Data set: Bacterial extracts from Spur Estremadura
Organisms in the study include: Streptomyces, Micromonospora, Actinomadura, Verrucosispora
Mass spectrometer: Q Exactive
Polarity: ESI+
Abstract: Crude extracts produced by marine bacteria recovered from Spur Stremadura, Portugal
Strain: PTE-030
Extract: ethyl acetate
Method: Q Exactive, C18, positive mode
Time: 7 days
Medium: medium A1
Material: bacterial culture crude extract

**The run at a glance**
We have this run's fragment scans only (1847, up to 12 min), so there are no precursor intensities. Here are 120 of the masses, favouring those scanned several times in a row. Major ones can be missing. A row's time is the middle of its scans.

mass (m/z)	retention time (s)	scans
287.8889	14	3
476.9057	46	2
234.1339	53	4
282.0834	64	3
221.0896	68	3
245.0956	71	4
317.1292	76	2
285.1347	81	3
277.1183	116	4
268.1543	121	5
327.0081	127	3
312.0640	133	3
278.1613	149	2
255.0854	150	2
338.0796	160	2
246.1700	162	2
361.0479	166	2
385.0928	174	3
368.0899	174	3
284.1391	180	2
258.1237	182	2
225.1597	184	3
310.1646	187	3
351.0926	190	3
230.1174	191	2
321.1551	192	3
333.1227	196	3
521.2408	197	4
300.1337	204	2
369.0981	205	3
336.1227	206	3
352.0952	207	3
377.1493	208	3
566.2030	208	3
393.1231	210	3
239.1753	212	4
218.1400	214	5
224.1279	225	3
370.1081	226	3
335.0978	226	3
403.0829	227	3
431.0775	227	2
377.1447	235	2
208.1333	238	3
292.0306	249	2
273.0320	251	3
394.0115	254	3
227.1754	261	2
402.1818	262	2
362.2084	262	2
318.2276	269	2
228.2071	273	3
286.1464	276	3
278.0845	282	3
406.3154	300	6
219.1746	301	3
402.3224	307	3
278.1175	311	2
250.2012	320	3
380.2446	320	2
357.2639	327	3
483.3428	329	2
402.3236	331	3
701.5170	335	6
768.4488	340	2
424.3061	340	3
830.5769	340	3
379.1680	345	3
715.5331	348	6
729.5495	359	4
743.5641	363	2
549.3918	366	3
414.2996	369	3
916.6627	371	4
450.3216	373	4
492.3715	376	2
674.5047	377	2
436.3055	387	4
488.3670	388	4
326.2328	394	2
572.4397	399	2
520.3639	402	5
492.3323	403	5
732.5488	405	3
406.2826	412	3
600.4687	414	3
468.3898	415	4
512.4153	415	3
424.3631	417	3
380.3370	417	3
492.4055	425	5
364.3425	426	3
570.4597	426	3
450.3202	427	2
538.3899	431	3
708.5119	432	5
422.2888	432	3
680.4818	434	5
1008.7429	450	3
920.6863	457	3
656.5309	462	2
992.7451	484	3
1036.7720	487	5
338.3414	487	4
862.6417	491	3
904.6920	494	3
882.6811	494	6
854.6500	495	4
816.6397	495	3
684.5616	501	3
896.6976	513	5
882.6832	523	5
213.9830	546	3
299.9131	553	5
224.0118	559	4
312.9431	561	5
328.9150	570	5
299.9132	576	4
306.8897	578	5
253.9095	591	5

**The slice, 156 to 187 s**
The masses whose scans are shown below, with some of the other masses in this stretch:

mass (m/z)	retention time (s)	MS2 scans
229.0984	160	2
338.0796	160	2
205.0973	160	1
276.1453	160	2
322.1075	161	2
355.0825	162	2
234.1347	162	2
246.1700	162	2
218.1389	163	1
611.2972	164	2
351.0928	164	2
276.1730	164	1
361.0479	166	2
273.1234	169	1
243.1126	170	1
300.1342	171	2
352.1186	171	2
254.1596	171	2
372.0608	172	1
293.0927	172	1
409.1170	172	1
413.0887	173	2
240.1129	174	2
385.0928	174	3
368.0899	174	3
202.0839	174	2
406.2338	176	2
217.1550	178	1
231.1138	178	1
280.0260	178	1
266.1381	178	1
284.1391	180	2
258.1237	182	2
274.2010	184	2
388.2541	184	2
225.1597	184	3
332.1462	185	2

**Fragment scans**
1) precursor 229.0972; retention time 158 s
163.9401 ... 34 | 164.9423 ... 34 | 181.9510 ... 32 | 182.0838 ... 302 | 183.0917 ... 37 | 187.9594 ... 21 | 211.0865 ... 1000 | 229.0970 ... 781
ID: Likely formula C13H12N2O2 ([M+H]+, ion C13H13N2O2+). Estimated probability 0.91.
Chance of each structure for C13H12N2O2 [M+H]+: 2-(2-aminoanilino)benzoic acid, Nc1ccccc1Nc1ccccc1C(=O)O (0.18) | 1-(9H-pyrido[3,4-b]indol-1-yl)ethane-1,2-diol, OCC(O)c1nccc2c1[nH]c1ccccc12 (0.09) | 9-amino-1,2-dihydroacridine-1,2-diol, Nc1c2c(nc3ccccc13)C=CC(O)C2O (0.09) | not listed (0.64)
Fragment ions: 229.0970 C13H13N2O2+ (precursor) | 211.0865 C13H11N2O+ | 182.0838 C12H10N2+•

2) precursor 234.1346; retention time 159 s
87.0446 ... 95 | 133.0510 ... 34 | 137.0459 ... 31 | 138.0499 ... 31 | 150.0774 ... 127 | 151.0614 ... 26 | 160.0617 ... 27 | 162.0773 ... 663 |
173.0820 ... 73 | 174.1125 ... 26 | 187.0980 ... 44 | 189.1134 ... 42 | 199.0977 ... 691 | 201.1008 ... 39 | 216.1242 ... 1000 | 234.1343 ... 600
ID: Likely formula C11H15N5O ([M+H]+, ion C11H16N5O+). Estimated probability 0.96.
Fragment ions: 234.1343 C11H16N5O+ (precursor) | 216.1242 C11H14N5+ | 199.0977 C11H11N4+ | 189.1134 C10H13N4+ | 187.0980 C10H11N4+ | 173.0820 C9H9N4+ | 162.0773 C7H8N5+ | 150.0774 C6H8N5+

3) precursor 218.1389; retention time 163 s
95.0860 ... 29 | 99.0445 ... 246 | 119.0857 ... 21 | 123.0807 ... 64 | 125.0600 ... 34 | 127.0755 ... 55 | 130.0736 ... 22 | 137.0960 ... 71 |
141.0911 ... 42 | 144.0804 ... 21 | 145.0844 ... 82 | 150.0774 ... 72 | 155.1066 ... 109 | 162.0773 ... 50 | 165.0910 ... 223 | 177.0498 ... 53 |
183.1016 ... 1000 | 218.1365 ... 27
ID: Likely formula C10H16O4 ([M+NH4]+, ion C10H20NO4+). Estimated probability 0.97.
Chance of each structure for C10H16O4 [M+NH4]+: 6,9-dioxo-decanoic acid, CC(=O)CCC(=O)CCCCC(=O)O (0.22) | not listed (0.78)
Fragment ions: 218.1365 C10H20NO4+ (precursor) | 183.1016 C10H15O3+ | 165.0910 C10H13O2+ | 155.1066 C9H15O2+ | 141.0911 C8H13O2+ | 137.0960 C9H13O+ | 127.0755 C7H11O2+ | 123.0807 C8H11O+ | 99.0445 C5H7O2+

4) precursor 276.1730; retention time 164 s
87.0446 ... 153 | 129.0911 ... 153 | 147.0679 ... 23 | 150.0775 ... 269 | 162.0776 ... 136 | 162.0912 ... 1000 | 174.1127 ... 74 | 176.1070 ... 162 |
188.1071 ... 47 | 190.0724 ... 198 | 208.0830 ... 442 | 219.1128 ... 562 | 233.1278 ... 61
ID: Fragments with one fitting formula: 129.0911 C7H13O2+, 87.0446 C4H7O2+. Formula: undetermined. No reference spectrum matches.

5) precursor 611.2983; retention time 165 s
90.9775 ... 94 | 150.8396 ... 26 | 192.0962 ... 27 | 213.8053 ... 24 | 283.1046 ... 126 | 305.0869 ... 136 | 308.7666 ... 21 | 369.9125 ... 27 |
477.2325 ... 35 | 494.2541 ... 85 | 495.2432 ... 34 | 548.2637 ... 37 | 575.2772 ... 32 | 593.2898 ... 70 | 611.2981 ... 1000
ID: Losses from the precursor: H2O to 593.2898, 2 H2O to 575.2772. Formula: undetermined. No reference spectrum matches.

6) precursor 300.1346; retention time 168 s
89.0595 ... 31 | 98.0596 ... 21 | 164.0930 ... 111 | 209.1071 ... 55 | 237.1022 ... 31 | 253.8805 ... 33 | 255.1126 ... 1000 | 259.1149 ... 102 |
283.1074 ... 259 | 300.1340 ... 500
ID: Likely formula C16H17N3O3 ([M+H]+, ion C16H18N3O3+). Estimated probability 0.87.
Fragment ions: 300.1340 C16H18N3O3+ (precursor) | 283.1074 C16H15N2O3+ | 255.1126 C15H15N2O2+ | 209.1071 C14H13N2+

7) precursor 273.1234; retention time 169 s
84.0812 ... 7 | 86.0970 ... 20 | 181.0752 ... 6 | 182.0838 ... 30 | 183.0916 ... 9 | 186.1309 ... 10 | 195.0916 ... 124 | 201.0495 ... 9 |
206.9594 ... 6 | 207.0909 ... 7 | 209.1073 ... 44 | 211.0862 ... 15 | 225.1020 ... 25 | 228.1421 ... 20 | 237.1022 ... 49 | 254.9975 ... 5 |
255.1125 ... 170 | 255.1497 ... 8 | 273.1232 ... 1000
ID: Likely formula C15H16N2O3 ([M+H]+, ion C15H17N2O3+). Estimated probability 0.98. Likely class: Harmala alkaloids.
Chance of each structure for C15H16N2O3 [M+H]+: OCC(O)C(O)Cc1nccc2c1[nH]c1ccccc12 (in silico) (0.19) | 4-(9H-Pyrido[3,4-b]indol-1-yl)-1,2,4-butanetriol, OCC(O)CC(O)c1nccc2c1[nH]c1ccccc12 (0.04) | not listed (0.77)
Fragment ions: 273.1232 C15H17N2O3+ (precursor) | 255.1125 C15H15N2O2+ | 237.1022 C15H13N2O+ | 225.1020 C14H13N2O+ | 211.0862 C13H11N2O+ | 209.1073 C14H13N2+ | 207.0909 C14H11N2+ | 195.0916 C13H11N2+ | 183.0916 C12H11N2+ | 182.0838 C12H10N2+• | 86.0970 C5H12N+ | 84.0812 C5H10N+

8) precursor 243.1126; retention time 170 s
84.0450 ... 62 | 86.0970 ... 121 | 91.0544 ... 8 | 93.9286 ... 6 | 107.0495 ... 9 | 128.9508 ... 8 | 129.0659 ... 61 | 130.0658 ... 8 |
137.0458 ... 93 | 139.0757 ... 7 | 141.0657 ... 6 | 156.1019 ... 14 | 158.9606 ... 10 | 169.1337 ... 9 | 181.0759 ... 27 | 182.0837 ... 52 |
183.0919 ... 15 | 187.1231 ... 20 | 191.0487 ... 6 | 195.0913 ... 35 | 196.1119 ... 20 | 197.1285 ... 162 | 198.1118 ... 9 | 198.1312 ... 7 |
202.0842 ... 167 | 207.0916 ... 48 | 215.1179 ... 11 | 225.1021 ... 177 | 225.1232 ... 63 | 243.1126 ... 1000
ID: Composition C14H15N2O2+; not identified further.

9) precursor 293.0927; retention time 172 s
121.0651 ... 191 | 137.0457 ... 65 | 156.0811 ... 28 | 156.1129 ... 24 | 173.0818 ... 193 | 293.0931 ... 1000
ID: Fragments with one fitting formula: 156.1129 C7H14N3O+, 156.0811 C11H10N+, 121.0651 C8H9O+. Formula: undetermined. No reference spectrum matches.

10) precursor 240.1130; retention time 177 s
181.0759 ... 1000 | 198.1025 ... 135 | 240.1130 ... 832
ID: Likely formula C14H13N3O ([M+H]+, ion C14H14N3O+). Estimated probability 0.97.
Chance of each structure for C14H13N3O [M+H]+: CC(=O)NCc1nccc2c1[nH]c1ccccc12 (in silico) (0.10) | N-(4-quinoxalin-6-ylbut-3-ynyl)acetamide, CC(=O)NCCC#Cc1ccc2nccnc2c1 (0.05) | N-(4-quinoxalin-2-ylbut-3-ynyl)acetamide, CC(=O)NCCC#Cc1cnc2ccccc2n1 (0.04) | not listed (0.81)
Fragment ions: 240.1130 C14H14N3O+ (precursor) | 198.1025 C12H12N3+ | 181.0759 C12H9N2+

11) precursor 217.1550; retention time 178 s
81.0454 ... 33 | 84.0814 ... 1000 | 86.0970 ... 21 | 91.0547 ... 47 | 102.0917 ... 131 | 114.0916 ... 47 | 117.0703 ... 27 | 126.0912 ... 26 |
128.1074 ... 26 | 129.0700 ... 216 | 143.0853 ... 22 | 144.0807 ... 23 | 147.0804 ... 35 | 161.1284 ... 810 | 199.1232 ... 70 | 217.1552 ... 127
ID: Likely formula C10H20N2O3 ([M+H]+, ion C10H21N2O3+). Estimated probability 0.92. Likely class: Carboxylic acids and derivatives.
Chance of each structure for C10H20N2O3 [M+H]+: CCC(=O)N(O)CCCCCNC(C)=O (in silico) (0.15) | not listed (0.85)
Fragment ions: 217.1552 C10H21N2O3+ (precursor) | 161.1284 C7H17N2O2+ | 114.0916 C6H12NO+ | 102.0917 C5H12NO+ | 91.0547 C7H7+ | 84.0814 C5H10N+

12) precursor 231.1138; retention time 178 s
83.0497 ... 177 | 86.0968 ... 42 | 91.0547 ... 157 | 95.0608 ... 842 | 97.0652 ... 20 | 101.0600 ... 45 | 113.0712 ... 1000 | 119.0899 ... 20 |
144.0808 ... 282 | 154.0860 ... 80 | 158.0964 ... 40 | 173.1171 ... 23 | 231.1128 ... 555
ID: Fragments with one fitting formula: 144.0808 C10H10N+, 113.0712 C5H9N2O+, 95.0608 C5H7N2+, 91.0547 C7H7+, 83.0497 C5H7O+. Tentative formulas, best first: C13H15N2O2+ 0.21. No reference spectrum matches.

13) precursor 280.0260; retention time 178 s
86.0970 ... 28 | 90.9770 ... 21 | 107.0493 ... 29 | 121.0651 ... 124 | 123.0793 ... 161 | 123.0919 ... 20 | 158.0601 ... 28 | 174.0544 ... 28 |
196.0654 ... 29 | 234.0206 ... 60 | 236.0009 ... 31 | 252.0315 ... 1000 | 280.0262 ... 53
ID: Losses from the precursor: CO to 252.0315. Fragments with one fitting formula: 121.0651 C8H9O+. Tentative formulas, best first: C9H12Cl2N3O3+ 0.09. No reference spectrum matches.

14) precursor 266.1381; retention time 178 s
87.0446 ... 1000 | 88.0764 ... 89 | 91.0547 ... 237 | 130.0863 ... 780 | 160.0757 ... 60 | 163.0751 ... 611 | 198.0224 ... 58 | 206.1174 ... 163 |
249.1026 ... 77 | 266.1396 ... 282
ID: Ion formula probably C14H20NO4+. Estimated probability 0.85.
Fragment ions: 266.1396 C14H20NO4+ (precursor) | 206.1174 C12H16NO2+ | 163.0751 C10H11O2+ | 160.0757 C10H10NO+ | 130.0863 C6H12NO2+ | 91.0547 C7H7+ | 88.0764 C4H10NO+ | 87.0446 C4H7O2+

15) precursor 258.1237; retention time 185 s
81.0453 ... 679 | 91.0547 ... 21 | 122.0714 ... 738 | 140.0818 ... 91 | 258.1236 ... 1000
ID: Likely formula C14H15N3O2 ([M+H]+, ion C14H16N3O2+). Estimated probability 0.96. Likely class: Benzene and substituted derivatives.
Chance of each structure for C14H15N3O2 [M+H]+: Cc1ncc(COC(=O)Cc2ccccc2)c(N)n1 (in silico) (0.23) | not listed (0.77)
Fragment ions: 258.1236 C14H16N3O2+ (precursor) | 140.0818 C6H10N3O+ | 122.0714 C6H8N3+ | 81.0453 C4H5N2+

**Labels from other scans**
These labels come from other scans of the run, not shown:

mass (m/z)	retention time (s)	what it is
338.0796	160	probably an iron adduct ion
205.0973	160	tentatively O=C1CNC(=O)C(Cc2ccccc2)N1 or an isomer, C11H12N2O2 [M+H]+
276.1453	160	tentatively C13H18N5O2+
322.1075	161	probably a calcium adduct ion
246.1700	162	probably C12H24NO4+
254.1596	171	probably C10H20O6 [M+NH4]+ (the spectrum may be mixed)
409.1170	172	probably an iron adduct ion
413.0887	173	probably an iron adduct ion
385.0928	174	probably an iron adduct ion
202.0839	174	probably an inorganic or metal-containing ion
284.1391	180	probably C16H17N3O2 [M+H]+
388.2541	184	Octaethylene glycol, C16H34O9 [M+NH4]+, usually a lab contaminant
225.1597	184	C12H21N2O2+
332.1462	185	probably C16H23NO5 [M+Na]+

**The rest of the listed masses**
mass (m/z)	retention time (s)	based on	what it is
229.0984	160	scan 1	probably C13H12N2O2 [M+H]+
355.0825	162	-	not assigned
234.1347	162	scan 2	probably C11H15N5O [M+H]+
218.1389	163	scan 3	probably C10H16O4 [M+NH4]+
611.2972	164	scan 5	not assigned
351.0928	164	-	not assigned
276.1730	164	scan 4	not assigned
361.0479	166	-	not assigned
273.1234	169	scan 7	probably C15H16N2O3 [M+H]+
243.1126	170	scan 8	probably C14H15N2O2+
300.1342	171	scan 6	probably C16H17N3O3 [M+H]+
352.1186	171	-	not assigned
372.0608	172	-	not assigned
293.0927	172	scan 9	not assigned
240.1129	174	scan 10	probably C14H13N3O [M+H]+
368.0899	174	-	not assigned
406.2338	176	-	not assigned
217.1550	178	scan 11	probably C10H20N2O3 [M+H]+
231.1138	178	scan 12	not assigned
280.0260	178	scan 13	not assigned
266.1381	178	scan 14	tentatively C14H20NO4+
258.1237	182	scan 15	probably C14H15N3O2 [M+H]+
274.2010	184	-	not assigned